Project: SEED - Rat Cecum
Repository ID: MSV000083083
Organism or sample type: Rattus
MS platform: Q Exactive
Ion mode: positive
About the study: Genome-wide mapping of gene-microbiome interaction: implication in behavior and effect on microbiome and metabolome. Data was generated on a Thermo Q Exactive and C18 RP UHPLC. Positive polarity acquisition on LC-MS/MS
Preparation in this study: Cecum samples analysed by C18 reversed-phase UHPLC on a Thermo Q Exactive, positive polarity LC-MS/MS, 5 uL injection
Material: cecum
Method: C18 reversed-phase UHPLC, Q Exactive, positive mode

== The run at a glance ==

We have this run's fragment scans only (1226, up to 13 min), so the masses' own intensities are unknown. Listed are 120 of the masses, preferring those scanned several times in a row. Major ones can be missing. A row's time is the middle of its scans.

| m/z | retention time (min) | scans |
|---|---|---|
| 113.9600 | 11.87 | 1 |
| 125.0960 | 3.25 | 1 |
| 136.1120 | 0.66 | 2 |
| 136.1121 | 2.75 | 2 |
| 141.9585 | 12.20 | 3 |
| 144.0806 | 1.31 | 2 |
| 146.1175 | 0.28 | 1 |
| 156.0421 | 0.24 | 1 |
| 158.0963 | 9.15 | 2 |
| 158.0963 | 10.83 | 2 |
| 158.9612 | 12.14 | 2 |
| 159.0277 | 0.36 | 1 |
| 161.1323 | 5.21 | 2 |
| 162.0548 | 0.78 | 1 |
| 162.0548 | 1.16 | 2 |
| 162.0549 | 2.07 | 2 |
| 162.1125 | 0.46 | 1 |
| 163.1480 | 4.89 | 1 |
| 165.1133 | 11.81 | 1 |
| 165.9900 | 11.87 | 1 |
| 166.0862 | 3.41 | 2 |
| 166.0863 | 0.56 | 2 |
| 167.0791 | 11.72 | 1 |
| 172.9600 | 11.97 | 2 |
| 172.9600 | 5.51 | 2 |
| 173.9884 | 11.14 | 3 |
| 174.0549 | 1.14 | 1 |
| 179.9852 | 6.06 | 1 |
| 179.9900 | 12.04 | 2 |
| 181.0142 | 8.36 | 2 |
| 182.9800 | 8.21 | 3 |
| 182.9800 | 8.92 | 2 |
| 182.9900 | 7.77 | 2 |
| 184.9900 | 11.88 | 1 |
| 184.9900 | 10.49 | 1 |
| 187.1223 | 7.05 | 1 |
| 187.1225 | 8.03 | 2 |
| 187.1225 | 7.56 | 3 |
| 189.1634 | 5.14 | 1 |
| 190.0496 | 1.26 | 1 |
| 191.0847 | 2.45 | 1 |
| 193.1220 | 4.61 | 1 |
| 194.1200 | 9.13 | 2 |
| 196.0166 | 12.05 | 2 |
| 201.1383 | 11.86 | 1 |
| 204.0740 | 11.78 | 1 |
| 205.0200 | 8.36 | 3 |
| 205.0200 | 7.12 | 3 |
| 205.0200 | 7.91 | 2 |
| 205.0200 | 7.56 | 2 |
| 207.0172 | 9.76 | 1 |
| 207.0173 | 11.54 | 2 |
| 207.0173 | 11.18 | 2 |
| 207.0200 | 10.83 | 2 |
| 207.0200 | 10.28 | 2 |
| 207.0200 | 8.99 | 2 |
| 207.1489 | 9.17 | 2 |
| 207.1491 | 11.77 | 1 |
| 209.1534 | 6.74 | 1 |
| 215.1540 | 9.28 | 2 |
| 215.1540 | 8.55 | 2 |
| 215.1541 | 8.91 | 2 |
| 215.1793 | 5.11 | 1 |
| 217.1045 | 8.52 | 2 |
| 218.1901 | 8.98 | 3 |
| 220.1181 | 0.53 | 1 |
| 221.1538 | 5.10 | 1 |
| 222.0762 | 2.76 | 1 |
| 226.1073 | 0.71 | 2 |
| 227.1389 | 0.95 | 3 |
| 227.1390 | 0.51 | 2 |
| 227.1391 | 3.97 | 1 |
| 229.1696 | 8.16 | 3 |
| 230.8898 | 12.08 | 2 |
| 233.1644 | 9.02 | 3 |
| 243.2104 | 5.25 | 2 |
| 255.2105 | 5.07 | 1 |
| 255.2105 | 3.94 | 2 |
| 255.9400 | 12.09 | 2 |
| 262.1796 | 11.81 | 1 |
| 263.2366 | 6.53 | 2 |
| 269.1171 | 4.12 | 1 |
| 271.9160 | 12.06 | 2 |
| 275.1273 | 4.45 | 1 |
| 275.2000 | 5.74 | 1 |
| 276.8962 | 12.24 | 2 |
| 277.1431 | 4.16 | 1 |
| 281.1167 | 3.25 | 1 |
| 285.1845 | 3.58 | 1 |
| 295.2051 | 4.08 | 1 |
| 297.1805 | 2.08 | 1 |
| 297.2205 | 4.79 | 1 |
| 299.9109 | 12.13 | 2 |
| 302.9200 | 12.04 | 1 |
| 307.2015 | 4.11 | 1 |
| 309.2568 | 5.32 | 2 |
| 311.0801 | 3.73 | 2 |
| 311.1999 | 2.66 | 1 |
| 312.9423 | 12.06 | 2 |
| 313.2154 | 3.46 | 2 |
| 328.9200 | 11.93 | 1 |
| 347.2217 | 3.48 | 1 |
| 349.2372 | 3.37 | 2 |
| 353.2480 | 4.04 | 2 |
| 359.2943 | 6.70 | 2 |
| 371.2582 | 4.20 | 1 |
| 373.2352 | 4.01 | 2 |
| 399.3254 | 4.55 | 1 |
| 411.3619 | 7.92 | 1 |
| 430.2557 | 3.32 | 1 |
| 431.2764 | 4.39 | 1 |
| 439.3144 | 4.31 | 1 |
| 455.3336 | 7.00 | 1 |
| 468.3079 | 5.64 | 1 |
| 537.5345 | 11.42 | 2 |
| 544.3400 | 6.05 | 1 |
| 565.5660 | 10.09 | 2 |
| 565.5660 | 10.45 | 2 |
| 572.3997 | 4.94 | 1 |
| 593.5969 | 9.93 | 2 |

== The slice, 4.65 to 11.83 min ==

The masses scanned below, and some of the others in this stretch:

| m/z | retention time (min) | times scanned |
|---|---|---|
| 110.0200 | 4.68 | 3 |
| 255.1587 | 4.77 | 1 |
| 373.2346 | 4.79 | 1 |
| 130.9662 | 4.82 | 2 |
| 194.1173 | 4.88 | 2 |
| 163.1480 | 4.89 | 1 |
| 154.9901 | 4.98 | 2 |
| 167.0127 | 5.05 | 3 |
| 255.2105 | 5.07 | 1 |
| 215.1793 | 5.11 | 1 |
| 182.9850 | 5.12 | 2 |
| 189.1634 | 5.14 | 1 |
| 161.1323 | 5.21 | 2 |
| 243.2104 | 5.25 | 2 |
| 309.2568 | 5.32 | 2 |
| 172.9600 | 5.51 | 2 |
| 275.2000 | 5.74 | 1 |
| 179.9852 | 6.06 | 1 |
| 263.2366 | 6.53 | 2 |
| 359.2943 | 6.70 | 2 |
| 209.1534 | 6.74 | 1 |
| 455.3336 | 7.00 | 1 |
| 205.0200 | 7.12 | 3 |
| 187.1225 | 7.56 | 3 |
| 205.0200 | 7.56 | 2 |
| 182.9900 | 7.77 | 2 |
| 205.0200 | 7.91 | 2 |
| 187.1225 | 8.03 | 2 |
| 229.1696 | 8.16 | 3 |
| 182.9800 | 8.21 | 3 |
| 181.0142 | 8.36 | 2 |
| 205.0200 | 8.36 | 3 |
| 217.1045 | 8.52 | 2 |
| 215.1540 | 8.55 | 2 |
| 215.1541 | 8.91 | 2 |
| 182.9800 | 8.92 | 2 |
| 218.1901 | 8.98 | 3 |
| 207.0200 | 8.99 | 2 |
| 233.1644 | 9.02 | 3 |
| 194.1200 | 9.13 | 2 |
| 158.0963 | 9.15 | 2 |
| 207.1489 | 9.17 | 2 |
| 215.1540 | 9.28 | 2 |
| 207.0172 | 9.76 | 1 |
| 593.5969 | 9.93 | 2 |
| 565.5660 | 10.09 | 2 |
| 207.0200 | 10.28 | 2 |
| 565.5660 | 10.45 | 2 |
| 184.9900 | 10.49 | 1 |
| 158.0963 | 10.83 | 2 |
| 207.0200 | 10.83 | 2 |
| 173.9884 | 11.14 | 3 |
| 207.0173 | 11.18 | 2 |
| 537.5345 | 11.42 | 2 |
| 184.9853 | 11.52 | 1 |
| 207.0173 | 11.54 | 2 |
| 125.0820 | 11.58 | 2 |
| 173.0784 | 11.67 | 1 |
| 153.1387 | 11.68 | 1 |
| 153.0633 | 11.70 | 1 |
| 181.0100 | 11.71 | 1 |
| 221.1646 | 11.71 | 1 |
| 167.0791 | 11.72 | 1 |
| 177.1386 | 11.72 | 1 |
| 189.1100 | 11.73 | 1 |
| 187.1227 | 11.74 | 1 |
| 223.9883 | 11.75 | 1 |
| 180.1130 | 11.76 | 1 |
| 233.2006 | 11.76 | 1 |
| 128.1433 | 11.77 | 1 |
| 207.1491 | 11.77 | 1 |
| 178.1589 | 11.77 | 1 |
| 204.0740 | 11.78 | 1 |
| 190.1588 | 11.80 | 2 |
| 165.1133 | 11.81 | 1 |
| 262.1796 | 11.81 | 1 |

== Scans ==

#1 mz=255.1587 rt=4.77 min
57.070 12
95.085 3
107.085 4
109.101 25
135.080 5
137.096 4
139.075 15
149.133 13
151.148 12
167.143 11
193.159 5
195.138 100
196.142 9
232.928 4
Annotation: Likely formula C14H22O4 ([M+H]+, ion C14H23O4+). Estimated probability 0.89.
Peaks: 57.070 C4H9+; 107.085 C8H11+; 109.101 C8H13+; 135.080 C9H11O+; 139.075 C8H11O2+; 149.133 C11H17+; 151.148 C11H19+; 167.143 C11H19O+ (loss of C3H4O3); 193.159 C13H21O+ (loss of CH2O3); 195.138 C12H19O2+ (loss of C2H4O2)

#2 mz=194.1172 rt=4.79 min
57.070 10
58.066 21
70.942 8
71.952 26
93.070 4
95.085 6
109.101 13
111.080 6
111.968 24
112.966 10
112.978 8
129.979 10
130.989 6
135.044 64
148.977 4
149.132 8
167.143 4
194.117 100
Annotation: Likely formula C11H16NO2 ([M]+, ion C11H16NO2+). Estimated probability 0.71.
Ranked candidates for C11H16NO2 [M]+: (4-carboxyphenyl)methyl-trimethylazanium, C[N+](C)(C)Cc1ccc(C(=O)O)cc1 53%; something else 47%
Peaks: 57.070 C4H9+; 58.066 C3H8N+; 93.070 C7H9+; 95.085 C7H11+ (loss of C4H5NO2); 109.101 C8H13+ (loss of C3H3NO2); 111.080 C7H11O+ (loss of C4H5NO); 135.044 C8H7O2+ (loss of C3H9N); 194.117 C11H16NO2+ precursor

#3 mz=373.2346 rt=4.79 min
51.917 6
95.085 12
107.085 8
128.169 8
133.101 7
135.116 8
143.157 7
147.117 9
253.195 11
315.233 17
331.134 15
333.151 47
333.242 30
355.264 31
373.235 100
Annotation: Ion formula probably C21H34NaO4+. This scan alone may not settle the call.

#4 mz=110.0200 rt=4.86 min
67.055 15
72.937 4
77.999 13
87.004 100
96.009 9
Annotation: Likely inorganic or metal-containing ion. This scan alone may not settle the call. Estimated probability 0.90.

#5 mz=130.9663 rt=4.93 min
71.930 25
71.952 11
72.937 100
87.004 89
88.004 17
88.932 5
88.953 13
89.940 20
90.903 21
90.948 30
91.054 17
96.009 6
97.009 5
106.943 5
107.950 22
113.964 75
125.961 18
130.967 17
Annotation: Likely inorganic or metal-containing ion. Estimated probability 0.80.

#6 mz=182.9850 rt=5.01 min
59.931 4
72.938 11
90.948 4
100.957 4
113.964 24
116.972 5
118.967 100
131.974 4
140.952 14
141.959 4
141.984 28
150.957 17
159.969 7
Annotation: Likely inorganic or metal-containing ion. Estimated probability 0.80.

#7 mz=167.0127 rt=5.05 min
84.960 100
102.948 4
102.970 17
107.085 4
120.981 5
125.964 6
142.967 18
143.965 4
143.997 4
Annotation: Likely inorganic or metal-containing ion. Estimated probability 0.80.

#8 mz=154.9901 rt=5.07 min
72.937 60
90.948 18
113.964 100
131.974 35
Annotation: Likely inorganic or metal-containing ion. Estimated probability 0.80.

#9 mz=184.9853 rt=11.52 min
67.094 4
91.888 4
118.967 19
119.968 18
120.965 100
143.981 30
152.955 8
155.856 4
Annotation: Likely inorganic or metal-containing ion. Estimated probability 0.80.

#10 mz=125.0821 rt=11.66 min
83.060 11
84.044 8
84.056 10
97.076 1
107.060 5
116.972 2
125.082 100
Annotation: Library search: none. No formula scored well. Fragments with one fitting formula: 97.076 C5H9N2+, 84.056 C3H6N3+, 84.044 C4H6NO+, 83.060 C4H7N2+.

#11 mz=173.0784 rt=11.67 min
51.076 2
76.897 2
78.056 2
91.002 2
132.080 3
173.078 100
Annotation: Likely inorganic or metal-containing ion. This scan alone may not settle the call. Estimated probability 0.73.

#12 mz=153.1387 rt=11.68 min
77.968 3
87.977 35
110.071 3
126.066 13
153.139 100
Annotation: Ion formula probably C9H17N2+. This scan alone may not settle the call.

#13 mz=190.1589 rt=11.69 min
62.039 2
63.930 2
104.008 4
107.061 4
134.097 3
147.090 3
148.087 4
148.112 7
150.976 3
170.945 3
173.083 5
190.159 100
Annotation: Ion formula probably C13H20N+.

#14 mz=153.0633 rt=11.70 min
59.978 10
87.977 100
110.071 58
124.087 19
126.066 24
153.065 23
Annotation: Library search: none. No formula scored well.

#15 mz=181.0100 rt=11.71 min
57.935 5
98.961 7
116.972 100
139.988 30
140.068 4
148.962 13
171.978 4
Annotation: Likely inorganic or metal-containing ion. Estimated probability 0.80.

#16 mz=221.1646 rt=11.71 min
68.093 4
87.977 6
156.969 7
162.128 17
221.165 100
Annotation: Likely formula C13H20N2O ([M+H]+, ion C13H21N2O+). Estimated probability 0.85.
Ranked candidates for C13H20N2O [M+H]+: CC(=O)NCCCCNCc1ccccc1 (in silico) 15%; 3-(1-phenylpropan-2-ylamino)butanamide, CC(CC(N)=O)NC(C)Cc1ccccc1 10%; something else 75%
Peaks: 162.128 C11H16N+ (loss of C2H5NO); 221.165 C13H21N2O+ precursor

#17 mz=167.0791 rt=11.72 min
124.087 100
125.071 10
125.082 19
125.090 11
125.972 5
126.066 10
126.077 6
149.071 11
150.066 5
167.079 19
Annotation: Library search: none. No formula scored well. Fragments with one fitting formula: 126.066 C5H8N3O+, 125.082 C5H9N4+, 125.071 C6H9N2O+.

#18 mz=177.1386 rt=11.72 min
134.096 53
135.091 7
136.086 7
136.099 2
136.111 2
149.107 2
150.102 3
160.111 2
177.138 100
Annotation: Likely formula C11H16N2 ([M+H]+, ion C11H17N2+). Estimated probability 0.75.
Ranked candidates for C11H16N2 [M+H]+: 1-(3-Methylphenyl)piperazine, Cc1cccc(N2CCNCC2)c1 27%; 1-(4-methylphenyl)piperazine, Cc1ccc(N2CCNCC2)cc1 4%; something else 69%
Peaks: 134.096 C9H12N+ (loss of C2H5N); 135.091 C8H11N2+ (loss of C3H6); 136.111 C9H14N+ (loss of C2H3N); 177.138 C11H17N2+ precursor

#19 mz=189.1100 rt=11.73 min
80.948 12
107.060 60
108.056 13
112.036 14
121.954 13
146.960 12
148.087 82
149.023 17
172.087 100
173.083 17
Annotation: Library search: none. No formula scored well. Fragments with one fitting formula: 108.056 C5H6N3+, 107.060 C6H7N2+.

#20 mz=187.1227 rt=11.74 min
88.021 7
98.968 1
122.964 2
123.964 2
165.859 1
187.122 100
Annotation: Ion formula probably C12H15N2+. This ion alone may not settle the call.

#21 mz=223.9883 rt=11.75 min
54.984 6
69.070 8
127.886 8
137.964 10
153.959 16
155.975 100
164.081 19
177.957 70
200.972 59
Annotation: Likely inorganic or metal-containing ion. Estimated probability 0.80.

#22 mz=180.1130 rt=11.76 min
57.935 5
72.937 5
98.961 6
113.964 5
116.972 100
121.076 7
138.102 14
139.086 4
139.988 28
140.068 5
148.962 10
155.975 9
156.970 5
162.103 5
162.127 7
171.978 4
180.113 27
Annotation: Ion formula probably C9H14N3O+. This scan alone may not settle the call. Much of the strong signal is not assigned to this ion.

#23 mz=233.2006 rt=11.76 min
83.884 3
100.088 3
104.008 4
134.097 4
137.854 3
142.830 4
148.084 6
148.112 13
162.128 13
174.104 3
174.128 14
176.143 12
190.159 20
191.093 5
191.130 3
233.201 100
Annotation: Likely formula C15H24N2 ([M+H]+, ion C15H25N2+). Estimated probability 0.83.
Peaks: 134.097 C9H12N+ (loss of C6H13N); 148.112 C10H14N+ (loss of C5H11N); 162.128 C11H16N+ (loss of C4H9N); 174.128 C12H16N+ (loss of C3H9N); 176.143 C12H18N+ (loss of C3H7N); 190.159 C13H20N+ (loss of C2H5N); 233.201 C15H25N2+ precursor

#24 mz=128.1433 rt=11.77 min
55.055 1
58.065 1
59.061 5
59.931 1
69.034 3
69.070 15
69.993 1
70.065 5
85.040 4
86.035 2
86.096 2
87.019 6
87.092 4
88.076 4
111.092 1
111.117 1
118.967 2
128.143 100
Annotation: Likely formula C8H17N ([M+H]+, ion C8H18N+).

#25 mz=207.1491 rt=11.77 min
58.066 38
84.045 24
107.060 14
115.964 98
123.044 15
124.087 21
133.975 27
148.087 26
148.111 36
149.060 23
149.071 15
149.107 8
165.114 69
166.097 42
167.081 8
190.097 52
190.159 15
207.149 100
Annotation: Ion formula probably C12H19N2O+. This scan alone may not settle the call.

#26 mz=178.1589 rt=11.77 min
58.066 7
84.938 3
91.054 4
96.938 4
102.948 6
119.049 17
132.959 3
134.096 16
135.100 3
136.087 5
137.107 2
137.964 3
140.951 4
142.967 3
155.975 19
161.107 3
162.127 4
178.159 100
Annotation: Composition C12H20N+; not identified further.

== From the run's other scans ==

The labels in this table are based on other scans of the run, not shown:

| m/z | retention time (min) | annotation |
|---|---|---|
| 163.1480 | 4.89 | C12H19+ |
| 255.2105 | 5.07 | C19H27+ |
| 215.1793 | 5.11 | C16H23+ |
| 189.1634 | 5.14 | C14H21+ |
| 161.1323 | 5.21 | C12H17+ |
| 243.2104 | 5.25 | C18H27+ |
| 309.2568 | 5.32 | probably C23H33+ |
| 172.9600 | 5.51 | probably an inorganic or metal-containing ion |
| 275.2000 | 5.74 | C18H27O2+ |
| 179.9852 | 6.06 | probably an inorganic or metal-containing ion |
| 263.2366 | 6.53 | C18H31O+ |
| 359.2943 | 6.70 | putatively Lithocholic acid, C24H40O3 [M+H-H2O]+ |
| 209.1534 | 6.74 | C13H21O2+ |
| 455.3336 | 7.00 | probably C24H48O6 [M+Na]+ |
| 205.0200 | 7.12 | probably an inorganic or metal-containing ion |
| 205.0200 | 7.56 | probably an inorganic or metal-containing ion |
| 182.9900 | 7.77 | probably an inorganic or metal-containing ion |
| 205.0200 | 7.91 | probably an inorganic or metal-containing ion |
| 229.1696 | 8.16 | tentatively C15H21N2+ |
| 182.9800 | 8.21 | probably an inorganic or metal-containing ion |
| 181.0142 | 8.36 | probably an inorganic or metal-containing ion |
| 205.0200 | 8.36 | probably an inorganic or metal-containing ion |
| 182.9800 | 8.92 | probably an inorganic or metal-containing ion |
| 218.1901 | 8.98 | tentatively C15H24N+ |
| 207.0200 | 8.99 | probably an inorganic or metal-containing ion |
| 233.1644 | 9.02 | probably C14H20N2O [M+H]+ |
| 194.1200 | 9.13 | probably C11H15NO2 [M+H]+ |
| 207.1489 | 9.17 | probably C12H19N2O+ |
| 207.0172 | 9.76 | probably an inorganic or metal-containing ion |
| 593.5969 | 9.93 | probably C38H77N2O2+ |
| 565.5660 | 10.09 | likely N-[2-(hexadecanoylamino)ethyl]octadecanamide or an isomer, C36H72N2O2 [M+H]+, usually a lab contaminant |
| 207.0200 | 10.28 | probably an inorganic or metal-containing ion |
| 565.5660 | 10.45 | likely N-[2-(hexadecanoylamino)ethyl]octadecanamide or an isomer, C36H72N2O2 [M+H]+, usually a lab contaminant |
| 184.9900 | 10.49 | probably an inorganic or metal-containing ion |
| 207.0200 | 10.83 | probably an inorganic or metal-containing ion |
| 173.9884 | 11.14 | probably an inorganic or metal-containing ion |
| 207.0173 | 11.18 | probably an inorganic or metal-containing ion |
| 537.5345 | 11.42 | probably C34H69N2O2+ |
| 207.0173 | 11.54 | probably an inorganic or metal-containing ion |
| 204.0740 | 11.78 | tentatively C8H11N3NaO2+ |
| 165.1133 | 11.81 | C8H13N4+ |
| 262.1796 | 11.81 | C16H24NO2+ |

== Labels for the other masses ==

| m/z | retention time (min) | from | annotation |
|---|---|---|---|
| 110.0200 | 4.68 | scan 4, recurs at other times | probably an inorganic or metal-containing ion (perhaps background, or a peak's tail) |
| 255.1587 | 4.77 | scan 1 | probably C14H22O4 [M+H]+ |
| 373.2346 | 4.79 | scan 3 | tentatively C21H34NaO4+ |
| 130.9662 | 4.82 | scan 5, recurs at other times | probably an inorganic or metal-containing ion (perhaps background, or a peak's tail) |
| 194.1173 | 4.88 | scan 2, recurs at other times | probably C11H16NO2 [M]+ (perhaps background, or a peak's tail) |
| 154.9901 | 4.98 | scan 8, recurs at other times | probably an inorganic or metal-containing ion (perhaps background, or a peak's tail) |
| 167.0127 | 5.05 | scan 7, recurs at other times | probably an inorganic or metal-containing ion (perhaps background, or a peak's tail) |
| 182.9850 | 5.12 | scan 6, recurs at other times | probably an inorganic or metal-containing ion (perhaps background, or a peak's tail) |
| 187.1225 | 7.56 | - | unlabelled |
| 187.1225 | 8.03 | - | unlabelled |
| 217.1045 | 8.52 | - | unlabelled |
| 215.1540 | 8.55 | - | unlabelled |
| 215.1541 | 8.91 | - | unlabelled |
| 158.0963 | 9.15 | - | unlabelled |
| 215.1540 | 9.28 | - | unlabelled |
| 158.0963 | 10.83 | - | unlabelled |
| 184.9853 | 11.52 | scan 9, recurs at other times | probably an inorganic or metal-containing ion (perhaps background, or a peak's tail) |
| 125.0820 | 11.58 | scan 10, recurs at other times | unlabelled (perhaps background, or a peak's tail) |
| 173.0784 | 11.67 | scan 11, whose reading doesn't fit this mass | unlabelled |
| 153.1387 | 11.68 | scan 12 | tentatively C9H17N2+ |
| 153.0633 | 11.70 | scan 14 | unlabelled |
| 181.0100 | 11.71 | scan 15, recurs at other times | probably an inorganic or metal-containing ion (perhaps background, or a peak's tail) |
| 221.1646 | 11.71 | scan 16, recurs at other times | probably C13H20N2O [M+H]+ (perhaps background, or a peak's tail) |
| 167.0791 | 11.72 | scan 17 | unlabelled |
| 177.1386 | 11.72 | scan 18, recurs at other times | probably C11H16N2 [M+H]+ (perhaps background, or a peak's tail) |
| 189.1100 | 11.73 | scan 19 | unlabelled |
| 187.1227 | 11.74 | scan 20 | tentatively C12H15N2+ |
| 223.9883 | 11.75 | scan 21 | probably an inorganic or metal-containing ion |
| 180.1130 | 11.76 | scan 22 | tentatively C9H14N3O+ (the spectrum may be mixed) |
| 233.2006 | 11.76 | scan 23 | probably C15H24N2 [M+H]+ |
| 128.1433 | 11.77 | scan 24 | probably C8H17N [M+H]+ |
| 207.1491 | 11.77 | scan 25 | tentatively C12H19N2O+ |
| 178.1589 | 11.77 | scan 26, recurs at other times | probably C12H20N+ (perhaps background, or a peak's tail) |
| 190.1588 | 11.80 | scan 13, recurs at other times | tentatively C13H20N+ (perhaps background, or a peak's tail) |